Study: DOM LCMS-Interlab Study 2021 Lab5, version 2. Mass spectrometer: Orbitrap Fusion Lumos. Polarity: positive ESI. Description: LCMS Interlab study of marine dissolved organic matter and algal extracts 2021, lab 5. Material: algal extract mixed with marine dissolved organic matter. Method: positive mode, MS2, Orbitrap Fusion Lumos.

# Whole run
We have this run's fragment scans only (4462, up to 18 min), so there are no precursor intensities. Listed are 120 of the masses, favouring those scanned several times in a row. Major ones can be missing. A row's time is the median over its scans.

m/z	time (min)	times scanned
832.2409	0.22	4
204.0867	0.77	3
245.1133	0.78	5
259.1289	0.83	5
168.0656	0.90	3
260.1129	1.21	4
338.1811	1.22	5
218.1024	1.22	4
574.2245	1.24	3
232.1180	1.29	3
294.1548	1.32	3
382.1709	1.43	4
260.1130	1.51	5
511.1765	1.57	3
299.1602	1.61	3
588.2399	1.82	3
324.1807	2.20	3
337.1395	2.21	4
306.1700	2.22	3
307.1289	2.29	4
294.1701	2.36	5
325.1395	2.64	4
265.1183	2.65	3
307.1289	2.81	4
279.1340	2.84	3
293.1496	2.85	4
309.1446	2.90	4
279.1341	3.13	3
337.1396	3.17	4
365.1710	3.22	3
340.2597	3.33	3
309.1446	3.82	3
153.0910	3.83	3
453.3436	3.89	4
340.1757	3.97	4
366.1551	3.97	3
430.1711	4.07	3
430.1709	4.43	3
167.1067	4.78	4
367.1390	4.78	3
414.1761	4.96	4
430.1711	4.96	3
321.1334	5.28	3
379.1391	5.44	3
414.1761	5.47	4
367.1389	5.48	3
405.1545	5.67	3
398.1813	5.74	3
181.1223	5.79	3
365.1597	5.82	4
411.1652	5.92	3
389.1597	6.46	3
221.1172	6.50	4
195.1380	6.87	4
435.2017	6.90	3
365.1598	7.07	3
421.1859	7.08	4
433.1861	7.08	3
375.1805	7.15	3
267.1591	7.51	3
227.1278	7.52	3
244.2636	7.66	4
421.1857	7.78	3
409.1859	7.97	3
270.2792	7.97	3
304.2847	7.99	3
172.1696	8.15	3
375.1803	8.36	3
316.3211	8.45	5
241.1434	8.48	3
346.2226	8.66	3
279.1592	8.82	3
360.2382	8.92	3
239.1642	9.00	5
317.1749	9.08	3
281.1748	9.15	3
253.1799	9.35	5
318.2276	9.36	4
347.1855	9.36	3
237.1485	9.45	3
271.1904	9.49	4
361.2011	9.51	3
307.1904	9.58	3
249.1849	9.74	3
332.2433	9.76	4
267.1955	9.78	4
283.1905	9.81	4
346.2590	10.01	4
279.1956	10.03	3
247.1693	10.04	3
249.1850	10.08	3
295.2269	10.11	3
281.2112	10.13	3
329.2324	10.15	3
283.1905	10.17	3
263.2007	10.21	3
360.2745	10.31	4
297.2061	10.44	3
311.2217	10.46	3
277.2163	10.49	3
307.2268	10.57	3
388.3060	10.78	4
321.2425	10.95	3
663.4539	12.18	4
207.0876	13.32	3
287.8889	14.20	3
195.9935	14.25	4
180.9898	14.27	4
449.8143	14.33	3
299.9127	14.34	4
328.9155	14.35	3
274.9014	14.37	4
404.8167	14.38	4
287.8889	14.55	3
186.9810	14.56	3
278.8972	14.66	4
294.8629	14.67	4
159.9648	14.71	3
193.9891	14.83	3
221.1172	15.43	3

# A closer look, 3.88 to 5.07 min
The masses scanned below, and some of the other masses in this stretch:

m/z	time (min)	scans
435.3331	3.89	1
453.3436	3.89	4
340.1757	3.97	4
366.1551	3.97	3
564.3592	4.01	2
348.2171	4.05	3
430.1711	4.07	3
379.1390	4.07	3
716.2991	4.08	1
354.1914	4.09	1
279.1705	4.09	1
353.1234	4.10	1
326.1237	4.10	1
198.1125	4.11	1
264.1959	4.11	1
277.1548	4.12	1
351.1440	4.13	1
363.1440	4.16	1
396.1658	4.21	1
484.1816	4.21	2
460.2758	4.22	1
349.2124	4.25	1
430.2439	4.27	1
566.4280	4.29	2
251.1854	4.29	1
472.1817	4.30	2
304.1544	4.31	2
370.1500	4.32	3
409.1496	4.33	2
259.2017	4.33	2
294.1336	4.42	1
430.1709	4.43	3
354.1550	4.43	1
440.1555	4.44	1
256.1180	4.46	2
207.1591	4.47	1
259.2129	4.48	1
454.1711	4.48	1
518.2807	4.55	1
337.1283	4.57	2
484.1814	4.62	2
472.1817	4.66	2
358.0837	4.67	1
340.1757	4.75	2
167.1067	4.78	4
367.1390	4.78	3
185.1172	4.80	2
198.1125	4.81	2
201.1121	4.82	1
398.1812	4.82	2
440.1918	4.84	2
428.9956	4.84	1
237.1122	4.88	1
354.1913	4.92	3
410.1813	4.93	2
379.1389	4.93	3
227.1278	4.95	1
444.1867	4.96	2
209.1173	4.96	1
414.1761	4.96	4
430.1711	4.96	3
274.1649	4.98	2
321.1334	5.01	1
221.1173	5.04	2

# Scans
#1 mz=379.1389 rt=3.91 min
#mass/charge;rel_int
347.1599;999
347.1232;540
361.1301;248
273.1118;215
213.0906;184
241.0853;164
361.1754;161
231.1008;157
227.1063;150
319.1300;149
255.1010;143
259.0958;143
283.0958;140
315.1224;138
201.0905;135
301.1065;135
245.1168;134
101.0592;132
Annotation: Precursor loses CH2O2 + H2O to 315.1224. Small ions: 101.0592 C5H9O2+. No confident formula. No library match.

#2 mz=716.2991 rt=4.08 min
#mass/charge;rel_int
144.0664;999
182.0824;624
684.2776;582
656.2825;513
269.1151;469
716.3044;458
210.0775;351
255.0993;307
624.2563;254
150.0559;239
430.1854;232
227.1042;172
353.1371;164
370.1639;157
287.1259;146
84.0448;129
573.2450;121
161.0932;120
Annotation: Best ion formula, uncertain: C30H46N5O15+.

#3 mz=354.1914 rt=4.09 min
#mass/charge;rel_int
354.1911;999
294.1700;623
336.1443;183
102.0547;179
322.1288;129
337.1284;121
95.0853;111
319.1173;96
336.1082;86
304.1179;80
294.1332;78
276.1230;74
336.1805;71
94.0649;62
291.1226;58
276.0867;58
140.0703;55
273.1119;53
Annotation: Best ion formula, uncertain: C18H28NO6+. This spectrum alone may not be enough to confirm it. (p = 0.66).
Fragment ions: 95.0853 C7H11+; 273.1119 C16H17O4+; 276.1230 C15H18NO4+; 291.1226 C16H19O5+; 294.1332 C15H20NO5+ loss of C3H8O; 294.1700 C16H24NO4+ loss of C2H4O2; 336.1805 C18H26NO5+ loss of H2O; 354.1911 C18H28NO6+ precursor

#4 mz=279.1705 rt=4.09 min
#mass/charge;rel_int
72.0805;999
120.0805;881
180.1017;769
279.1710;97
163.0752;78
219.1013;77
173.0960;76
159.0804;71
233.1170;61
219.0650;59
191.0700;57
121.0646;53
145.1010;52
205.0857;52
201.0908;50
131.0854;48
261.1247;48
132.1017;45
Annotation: Tentatively COC(=O)C(Cc1ccccc1)NC(=O)C(N)C(C)C or a related isomer (C15H22N2O3, [M+H]+). (p = 0.55).
Fragment ions: 72.0805 C4H10N+; 120.0805 C8H10N+ loss of C7H13NO3; 121.0646 C8H9O+ loss of C7H14N2O2; 131.0854 C10H11+ loss of C5H12N2O3; 132.1017 C6H14NO2+ loss of C9H9NO; 145.1010 C11H13+ loss of C4H10N2O3; 159.0804 C11H11O+ loss of C4H12N2O2; 163.0752 C10H11O2+ loss of C5H12N2O; 173.0960 C12H13O+ loss of C3H10N2O2; 180.1017 C10H14NO2+ loss of C5H9NO; 191.0700 C11H11O3+ loss of C4H12N2; 201.0908 C13H13O2+; 205.0857 C12H13O3+ loss of C3H10N2; 219.1013 C13H15O3+ loss of C2H8N2; 233.1170 C14H17O3+ loss of CH6N2; 279.1710 C15H23N2O3+ precursor

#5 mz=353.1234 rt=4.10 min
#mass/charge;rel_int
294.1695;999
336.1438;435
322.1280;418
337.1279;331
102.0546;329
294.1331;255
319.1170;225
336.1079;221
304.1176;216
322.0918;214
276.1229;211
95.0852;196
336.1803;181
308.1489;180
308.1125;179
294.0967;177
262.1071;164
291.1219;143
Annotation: Likely metal adduct ion. (p = 0.54)

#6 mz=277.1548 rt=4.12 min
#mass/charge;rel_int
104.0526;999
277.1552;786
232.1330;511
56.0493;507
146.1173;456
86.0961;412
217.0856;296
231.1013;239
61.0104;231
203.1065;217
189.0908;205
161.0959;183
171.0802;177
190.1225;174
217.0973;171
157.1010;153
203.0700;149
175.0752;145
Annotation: The ion is C15H21N2O3+. A better scan would help confirm this. (p = 0.96).
Fragment ions: 56.0493 C3H6N+; 86.0961 C5H12N+ loss of C10H9NO3; 146.1173 C7H16NO2+ loss of C8H5NO; 157.1010 C12H13+ loss of C3H8N2O3; 161.0959 C11H13O+ loss of C4H8N2O2; 171.0802 C12H11O+ loss of C3H10N2O2; 175.0752 C11H11O2+ loss of C4H10N2O; 189.0908 C12H13O2+ loss of C3H8N2O; 190.1225 C12H16NO+ loss of C3H5NO2; 203.0700 C12H11O3+ loss of C3H10N2; 203.1065 C13H15O2+ loss of C2H6N2O; 217.0856 C13H13O3+ loss of C2H8N2; 217.0973 C12H13N2O2+ loss of C3H8O; 231.1013 C14H15O3+ loss of CH6N2; 232.1330 C14H18NO2+ loss of CH3NO; 277.1552 C15H21N2O3+ precursor

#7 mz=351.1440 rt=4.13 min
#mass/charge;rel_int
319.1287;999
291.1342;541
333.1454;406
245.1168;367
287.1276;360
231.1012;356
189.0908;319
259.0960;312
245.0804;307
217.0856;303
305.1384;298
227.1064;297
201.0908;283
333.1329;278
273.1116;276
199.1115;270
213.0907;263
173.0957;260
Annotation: C18H23O7+; most likely C18H22O7 as [M+H]+. No structure assigned. (p = 0.89).
Fragment ions: 173.0957 C12H13O+ loss of C6H10O6; 189.0908 C12H13O2+ loss of C6H10O5; 199.1115 C14H15O+ loss of C4H8O6; 201.0908 C13H13O2+ loss of C5H10O5; 213.0907 C14H13O2+ loss of C4H10O5; 217.0856 C13H13O3+ loss of C5H10O4; 227.1064 C15H15O2+ loss of C3H8O5; 231.1012 C14H15O3+ loss of C4H8O4; 245.0804 C14H13O4+ loss of C4H10O3; 245.1168 C15H17O3+ loss of C3H6O4; 259.0960 C15H15O4+ loss of C3H8O3; 273.1116 C16H17O4+ loss of C2H6O3; 287.1276 C17H19O4+ loss of CH2O2 + H2O; 305.1384 C17H21O5+ loss of CH2O2; 333.1329 C18H21O6+ loss of H2O

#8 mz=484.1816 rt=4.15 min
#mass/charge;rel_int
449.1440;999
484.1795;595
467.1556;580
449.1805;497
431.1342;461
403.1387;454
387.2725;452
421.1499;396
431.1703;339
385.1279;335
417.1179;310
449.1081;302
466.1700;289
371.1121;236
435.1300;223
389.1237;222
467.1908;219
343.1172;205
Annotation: The ion is C22H30NO11+.

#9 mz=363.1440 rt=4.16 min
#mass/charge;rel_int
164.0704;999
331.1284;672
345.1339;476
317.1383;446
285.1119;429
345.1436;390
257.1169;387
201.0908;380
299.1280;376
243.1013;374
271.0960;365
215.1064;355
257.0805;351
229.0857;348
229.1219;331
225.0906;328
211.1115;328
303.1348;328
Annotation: C19H23O7+; most likely C19H22O7 as [M+H]+. No structure assigned. (p = 0.96).
Fragment ions: 201.0908 C13H13O2+ loss of C6H10O5; 211.1115 C15H15O+ loss of C4H8O6; 215.1064 C14H15O2+ loss of C5H8O5; 225.0906 C15H13O2+ loss of C4H10O5; 229.0857 C14H13O3+ loss of C5H10O4; 229.1219 C15H17O2+ loss of C4H6O5; 243.1013 C15H15O3+ loss of C4H8O4; 257.0805 C15H13O4+ loss of C4H10O3; 257.1169 C16H17O3+ loss of C3H6O4; 271.0960 C16H15O4+ loss of C3H8O3; 285.1119 C17H17O4+ loss of C2H6O3; 299.1280 C18H19O4+ loss of CH2O2 + H2O; 317.1383 C18H21O5+ loss of CH2O2

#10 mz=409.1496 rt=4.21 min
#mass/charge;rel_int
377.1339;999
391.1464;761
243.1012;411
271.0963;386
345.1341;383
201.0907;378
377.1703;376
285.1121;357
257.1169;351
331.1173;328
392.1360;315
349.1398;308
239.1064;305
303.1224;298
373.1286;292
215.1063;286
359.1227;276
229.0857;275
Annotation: Best ion formula, uncertain: C20H25O9+. (p = 0.85).
Fragment ions: 201.0907 C13H13O2+; 215.1063 C14H15O2+ loss of C6H10O7; 229.0857 C14H13O3+ loss of C6H12O6; 239.1064 C16H15O2+ loss of C4H10O7; 243.1012 C15H15O3+ loss of C5H10O6; 257.1169 C16H17O3+ loss of C4H8O6; 271.0963 C16H15O4+ loss of C4H10O5; 285.1121 C17H17O4+ loss of C3H8O5; 303.1224 C17H19O5+ loss of C3H6O4; 331.1173 C18H19O6+ loss of C2H6O3
Ranked candidates for C20H24O9 [M+H]+: 24% Eurycomanone, C=C1C(O)C2(O)OCC34C(CC5C(C)=CC(=O)C(O)C5(C)C23)OC(=O)C(O)C14O; 76% none of these

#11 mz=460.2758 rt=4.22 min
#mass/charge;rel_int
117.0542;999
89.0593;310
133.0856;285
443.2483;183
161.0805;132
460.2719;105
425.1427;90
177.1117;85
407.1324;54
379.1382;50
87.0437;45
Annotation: [M+NH4]+ of C19H38O11, probably COC(=O)COCCOCCOCCOCCOCCOCCOCCOCCO. (p = 0.71).
Fragment ions: 87.0437 C4H7O2+; 89.0593 C4H9O2+ (*CCOCCO); 117.0542 C5H9O3+; 133.0856 C6H13O3+ (*CCOCCOCCO); 161.0805 C7H13O4+; 177.1117 C8H17O4+ (*CCOCCOCCOCCO); 443.2483 C19H39O11+ loss of NH3; 460.2719 C19H42NO11+ precursor
Ranked candidates for C19H38O11 [M+NH4]+: 71% COC(=O)COCCOCCOCCOCCOCCOCCOCCOCCO; 5% O=C(O)CCOCCOCCOCCOCCOCCOCCOCCOCCO; 24% none of these

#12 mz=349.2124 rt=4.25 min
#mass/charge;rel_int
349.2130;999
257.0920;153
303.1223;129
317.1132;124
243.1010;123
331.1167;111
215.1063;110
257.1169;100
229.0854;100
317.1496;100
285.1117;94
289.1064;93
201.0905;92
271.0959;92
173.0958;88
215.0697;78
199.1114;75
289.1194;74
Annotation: Best ion formula, uncertain: C19H29N2O4+. This spectrum alone may not be enough to confirm it.

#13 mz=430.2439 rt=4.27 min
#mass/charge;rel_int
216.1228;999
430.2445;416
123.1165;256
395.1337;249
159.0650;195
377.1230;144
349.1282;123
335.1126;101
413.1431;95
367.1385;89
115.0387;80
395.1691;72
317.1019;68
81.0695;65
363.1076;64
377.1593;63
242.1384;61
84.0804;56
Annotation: Tentatively COC(=O)CCC(=O)OCCN1C(C)(C)CC(OC(=O)CCC(=O)OC)CC1(C)C or a related isomer (C21H35NO8, [M+H]+). (p = 0.52).
Fragment ions: 81.0695 C6H9+; 84.0804 C5H10N+; 115.0387 C5H7O3+; 123.1165 C9H15+; 159.0650 C7H11O4+; 216.1228 C10H18NO4+; 242.1384 C12H20NO4+ loss of C9H16O4; 430.2445 C21H36NO8+ precursor
Ranked candidates for C21H35NO8 [M+H]+: 27% COC(=O)CCC(=O)OCCN1C(C)(C)CC(OC(=O)CCC(=O)OC)CC1(C)C; 3% CC1(C)CC(OC(=O)CCCC(=O)O)CC(C)(C)N1CCOC(=O)CCCC(=O)O (in silico); 70% none of these

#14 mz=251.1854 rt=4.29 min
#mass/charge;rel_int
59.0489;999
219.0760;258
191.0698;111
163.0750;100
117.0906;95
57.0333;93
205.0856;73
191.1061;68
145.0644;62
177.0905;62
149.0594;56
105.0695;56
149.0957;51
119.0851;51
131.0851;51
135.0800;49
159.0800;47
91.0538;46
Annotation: Tentatively Tetrapropylene glycol, CC(O)COC(C)COC(C)COC(C)CO or a related isomer (C12H26O5, [M+H]+). (p = 0.50).
Fragment ions: 57.0333 C3H5O+; 59.0489 C3H7O+ loss of C9H20O4; 91.0538 C7H7+; 105.0695 C8H9+; 117.0906 C6H13O2+ loss of C6H14O3; 119.0851 C9H11+; 131.0851 C10H11+; 135.0800 C9H11O+; 149.0957 C10H13O+
Ranked candidates for C12H26O5 [M+H]+: 16% Tetrapropylene glycol, CC(O)COC(C)COC(C)COC(C)CO; 84% none of these

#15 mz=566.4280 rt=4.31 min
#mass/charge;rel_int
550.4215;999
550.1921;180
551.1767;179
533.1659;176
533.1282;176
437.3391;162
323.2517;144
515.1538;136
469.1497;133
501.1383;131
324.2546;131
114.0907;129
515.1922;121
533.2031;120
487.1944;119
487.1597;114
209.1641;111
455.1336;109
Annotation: Best ion formula, uncertain: C30H56N5O5+. A better scan would help confirm this. Some main peaks are unassigned, so the spectrum may be mixed.

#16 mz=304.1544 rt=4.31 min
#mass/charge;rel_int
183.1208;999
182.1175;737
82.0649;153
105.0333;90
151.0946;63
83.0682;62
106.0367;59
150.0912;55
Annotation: Tentatively Cocaine, COC(=O)C1C(OC(=O)c2ccccc2)CC2CCC1N2C (C17H21NO4, [M+H]+). Some main peaks are unassigned, so the spectrum may be mixed.

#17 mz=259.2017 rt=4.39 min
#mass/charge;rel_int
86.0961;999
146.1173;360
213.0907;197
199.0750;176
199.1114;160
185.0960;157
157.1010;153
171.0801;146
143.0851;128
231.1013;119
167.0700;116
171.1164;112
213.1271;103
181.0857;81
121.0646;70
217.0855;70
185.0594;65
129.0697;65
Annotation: Tentatively Leu-leu-ome, COC(=O)C(CC(C)C)NC(=O)C(N)CC(C)C or a related isomer (C13H26N2O3, [M+H]+).

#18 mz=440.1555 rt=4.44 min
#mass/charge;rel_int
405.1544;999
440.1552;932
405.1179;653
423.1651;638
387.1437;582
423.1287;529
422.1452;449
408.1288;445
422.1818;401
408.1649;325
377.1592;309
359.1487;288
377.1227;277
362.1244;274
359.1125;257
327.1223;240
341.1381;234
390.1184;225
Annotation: Best ion formula, uncertain: C20H26NO10+.

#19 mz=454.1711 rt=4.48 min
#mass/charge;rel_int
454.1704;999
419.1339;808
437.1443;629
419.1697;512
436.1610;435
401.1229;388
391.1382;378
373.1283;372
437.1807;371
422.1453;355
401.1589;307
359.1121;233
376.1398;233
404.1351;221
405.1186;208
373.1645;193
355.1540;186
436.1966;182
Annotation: The ion is C21H28NO10+.

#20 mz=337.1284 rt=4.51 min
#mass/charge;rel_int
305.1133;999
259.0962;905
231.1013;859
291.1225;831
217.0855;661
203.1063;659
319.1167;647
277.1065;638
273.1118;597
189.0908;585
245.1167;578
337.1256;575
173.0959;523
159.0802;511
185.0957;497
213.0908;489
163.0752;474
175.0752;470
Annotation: The ion is C17H21O7+. (p = 0.99).
Fragment ions: 159.0802 C11H11O+ loss of C6H10O6; 163.0752 C10H11O2+ loss of C7H10O5; 173.0959 C12H13O+ loss of C5H8O6; 175.0752 C11H11O2+ loss of C6H10O5; 185.0957 C13H13O+ loss of C4H8O6; 189.0908 C12H13O2+ loss of C5H8O5; 203.1063 C13H15O2+ loss of C4H6O5; 213.0908 C14H13O2+ loss of C3H8O5; 217.0855 C13H13O3+ loss of C4H8O4; 231.1013 C14H15O3+ loss of C3H6O4; 245.1167 C15H17O3+ loss of C2H4O4; 259.0962 C15H15O4+ loss of C2H6O3; 273.1118 C16H17O4+ loss of CH2O2 + H2O; 277.1065 C15H17O5+ loss of C2H4O2; 291.1225 C16H19O5+ loss of CH2O2; 319.1167 C17H19O6+ loss of H2O; 337.1256 C17H21O7+ precursor

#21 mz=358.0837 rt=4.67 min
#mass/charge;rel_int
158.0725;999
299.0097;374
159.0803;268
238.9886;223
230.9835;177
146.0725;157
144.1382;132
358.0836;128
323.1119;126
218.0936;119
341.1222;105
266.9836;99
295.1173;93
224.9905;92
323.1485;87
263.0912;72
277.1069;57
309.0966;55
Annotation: Probably not a sample metabolite as such: calcium adduct ion, CaC10H24NO8S+. (p = 0.54)

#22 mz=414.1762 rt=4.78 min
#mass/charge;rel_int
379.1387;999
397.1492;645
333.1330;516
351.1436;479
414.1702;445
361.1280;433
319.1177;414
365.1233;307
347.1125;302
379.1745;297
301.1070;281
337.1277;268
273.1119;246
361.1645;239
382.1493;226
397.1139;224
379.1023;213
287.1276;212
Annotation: The ion is C19H28NO9+. (p = 1.00).
Fragment ions: 273.1119 C16H17O4+; 287.1276 C17H19O4+; 301.1070 C17H17O5+; 319.1177 C17H19O6+; 333.1330 C18H21O6+; 337.1277 C17H21O7+ loss of C2H7NO2; 347.1125 C18H19O7+; 351.1436 C18H23O7+ loss of CH5NO2; 361.1280 C19H21O7+ loss of 2 H2O + NH3; 365.1233 C18H21O8+; 379.1387 C19H23O8+ loss of H2O + NH3; 382.1493 C18H24NO8+ loss of CH4O; 397.1492 C19H25O9+ loss of NH3; 414.1702 C19H28NO9+ precursor

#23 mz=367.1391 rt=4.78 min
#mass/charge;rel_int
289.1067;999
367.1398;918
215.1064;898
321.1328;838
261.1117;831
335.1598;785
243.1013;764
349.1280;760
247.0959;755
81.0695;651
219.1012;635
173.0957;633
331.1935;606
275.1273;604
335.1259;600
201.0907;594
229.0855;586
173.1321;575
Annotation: The ion is C18H23O8+. May be an in-source fragment. (p = 0.99).
Fragment ions: 81.0695 C6H9+; 173.0957 C12H13O+ loss of C6H10O7; 173.1321 C13H17+ loss of C5H6O8; 201.0907 C13H13O2+ loss of C5H10O6; 215.1064 C14H15O2+ loss of C4H8O6; 219.1012 C13H15O3+ loss of C5H8O5; 229.0855 C14H13O3+ loss of C4H10O5; 243.1013 C15H15O3+ loss of C3H8O5; 247.0959 C14H15O4+ loss of C4H8O4; 261.1117 C15H17O4+ loss of C3H6O4; 275.1273 C16H19O4+ loss of C2H4O4; 289.1067 C16H17O5+ loss of C2H6O3; 321.1328 C17H21O6+ loss of CH2O2; 349.1280 C18H21O7+ loss of H2O; 367.1398 C18H23O8+ precursor

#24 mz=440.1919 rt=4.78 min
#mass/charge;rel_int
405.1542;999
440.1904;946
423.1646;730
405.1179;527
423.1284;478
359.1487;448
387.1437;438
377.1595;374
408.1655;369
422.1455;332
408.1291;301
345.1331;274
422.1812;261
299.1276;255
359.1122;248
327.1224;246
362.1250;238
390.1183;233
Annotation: The ion is C21H30NO9+. (p = 0.97).
Fragment ions: 299.1276 C18H19O4+; 327.1224 C19H19O5+; 345.1331 C19H21O6+; 359.1122 C19H19O7+; 359.1487 C20H23O6+; 377.1595 C20H25O7+ loss of CH5NO2; 387.1437 C21H23O7+ loss of 2 H2O + NH3; 405.1542 C21H25O8+ loss of H2O + NH3; 408.1655 C20H26NO8+ loss of CH4O; 422.1812 C21H28NO8+ loss of H2O; 423.1646 C21H27O9+ loss of NH3; 440.1904 C21H30NO9+ precursor

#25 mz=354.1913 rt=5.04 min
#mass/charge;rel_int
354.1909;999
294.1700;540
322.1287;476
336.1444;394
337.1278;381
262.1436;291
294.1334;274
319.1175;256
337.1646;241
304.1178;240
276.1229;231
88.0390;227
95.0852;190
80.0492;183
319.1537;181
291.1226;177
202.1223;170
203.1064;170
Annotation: Best ion formula, uncertain: C18H28NO6+. (p = 0.72).
Fragment ions: 80.0492 C5H6N+; 88.0390 C3H6NO2+; 95.0852 C7H11+; 202.1223 C13H16NO+ loss of C5H12O5; 203.1064 C13H15O2+ loss of C5H13NO4; 262.1436 C15H20NO3+ loss of C3H8O3; 276.1229 C15H18NO4+; 291.1226 C16H19O5+; 294.1334 C15H20NO5+ loss of C3H8O; 294.1700 C16H24NO4+ loss of C2H4O2; 319.1537 C18H23O5+ loss of H2O + NH3; 337.1646 C18H25O6+ loss of NH3; 354.1909 C18H28NO6+ precursor

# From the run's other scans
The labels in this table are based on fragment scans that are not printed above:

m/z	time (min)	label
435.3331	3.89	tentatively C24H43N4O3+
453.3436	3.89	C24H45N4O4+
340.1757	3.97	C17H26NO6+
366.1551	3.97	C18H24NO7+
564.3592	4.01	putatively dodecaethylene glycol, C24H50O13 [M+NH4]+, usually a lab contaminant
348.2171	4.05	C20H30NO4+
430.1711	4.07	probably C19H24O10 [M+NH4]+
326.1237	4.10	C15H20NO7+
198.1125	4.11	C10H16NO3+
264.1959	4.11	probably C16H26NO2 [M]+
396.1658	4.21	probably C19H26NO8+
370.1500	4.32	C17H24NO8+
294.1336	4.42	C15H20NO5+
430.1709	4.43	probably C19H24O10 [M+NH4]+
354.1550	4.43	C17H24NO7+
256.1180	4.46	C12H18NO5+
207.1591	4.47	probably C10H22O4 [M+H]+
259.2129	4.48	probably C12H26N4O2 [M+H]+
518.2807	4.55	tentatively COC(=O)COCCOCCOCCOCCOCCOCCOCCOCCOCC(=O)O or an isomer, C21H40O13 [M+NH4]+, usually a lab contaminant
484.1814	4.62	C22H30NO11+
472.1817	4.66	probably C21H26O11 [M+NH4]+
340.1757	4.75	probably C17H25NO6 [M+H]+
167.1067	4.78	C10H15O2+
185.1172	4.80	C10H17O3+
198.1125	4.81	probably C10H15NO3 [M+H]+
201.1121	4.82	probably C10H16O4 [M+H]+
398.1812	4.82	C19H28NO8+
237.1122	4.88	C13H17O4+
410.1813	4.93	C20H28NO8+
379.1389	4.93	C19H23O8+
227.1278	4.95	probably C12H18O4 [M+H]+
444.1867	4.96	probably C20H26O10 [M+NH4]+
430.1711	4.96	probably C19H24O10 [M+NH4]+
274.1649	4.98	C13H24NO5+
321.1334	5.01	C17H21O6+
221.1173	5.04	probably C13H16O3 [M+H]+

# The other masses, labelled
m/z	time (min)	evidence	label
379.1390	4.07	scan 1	unlabelled
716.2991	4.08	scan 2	tentatively C30H46N5O15+
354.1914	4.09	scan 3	tentatively C18H28NO6+
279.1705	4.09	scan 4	tentatively COC(=O)C(Cc1ccccc1)NC(=O)C(N)C(C)C or an isomer, C15H22N2O3 [M+H]+
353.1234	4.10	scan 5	probably a metal adduct ion
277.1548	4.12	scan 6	probably C15H21N2O3+
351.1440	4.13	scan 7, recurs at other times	probably C18H22O7 [M+H]+ (perhaps background, or a peak's tail)
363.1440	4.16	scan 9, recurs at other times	probably C19H22O7 [M+H]+ (perhaps background, or a peak's tail)
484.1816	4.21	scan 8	probably C22H30NO11+
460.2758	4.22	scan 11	likely COC(=O)COCCOCCOCCOCCOCCOCCOCCOCCO, C19H38O11 [M+NH4]+, usually a lab contaminant
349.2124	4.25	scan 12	tentatively C19H29N2O4+
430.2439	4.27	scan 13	tentatively COC(=O)CCC(=O)OCCN1C(C)(C)CC(OC(=O)CCC(=O)OC)CC1(C)C or an isomer, C21H35NO8 [M+H]+, usually a lab contaminant
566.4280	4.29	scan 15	tentatively C30H56N5O5+ (the spectrum may be mixed)
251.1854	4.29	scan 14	tentatively Tetrapropylene glycol or an isomer, C12H26O5 [M+H]+, usually a lab contaminant
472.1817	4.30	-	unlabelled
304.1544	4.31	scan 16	tentatively Cocaine, C17H21NO4 [M+H]+ (the spectrum may be mixed)
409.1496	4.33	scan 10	tentatively C20H25O9+
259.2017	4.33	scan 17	tentatively Leu-leu-ome or an isomer, C13H26N2O3 [M+H]+
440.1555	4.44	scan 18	tentatively C20H26NO10+
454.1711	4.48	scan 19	probably C21H28NO10+
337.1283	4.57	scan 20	C17H21O7+
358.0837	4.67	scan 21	probably a calcium adduct ion
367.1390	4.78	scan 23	C18H23O8+
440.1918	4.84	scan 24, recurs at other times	C21H30NO9+ (perhaps background, or a peak's tail)
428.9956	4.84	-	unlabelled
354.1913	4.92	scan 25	tentatively C18H28NO6+
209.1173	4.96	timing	probably [M+H-H2O]+ of the molecule that gives 227.1278 (C12H18O4)
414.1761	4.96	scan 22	C19H28NO9+

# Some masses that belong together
- At 4.95 min, 2 masses probably come from one molecule, C12H18O4: 227.1278 [M+H]+ and 209.1173 [M+H-H2O]+.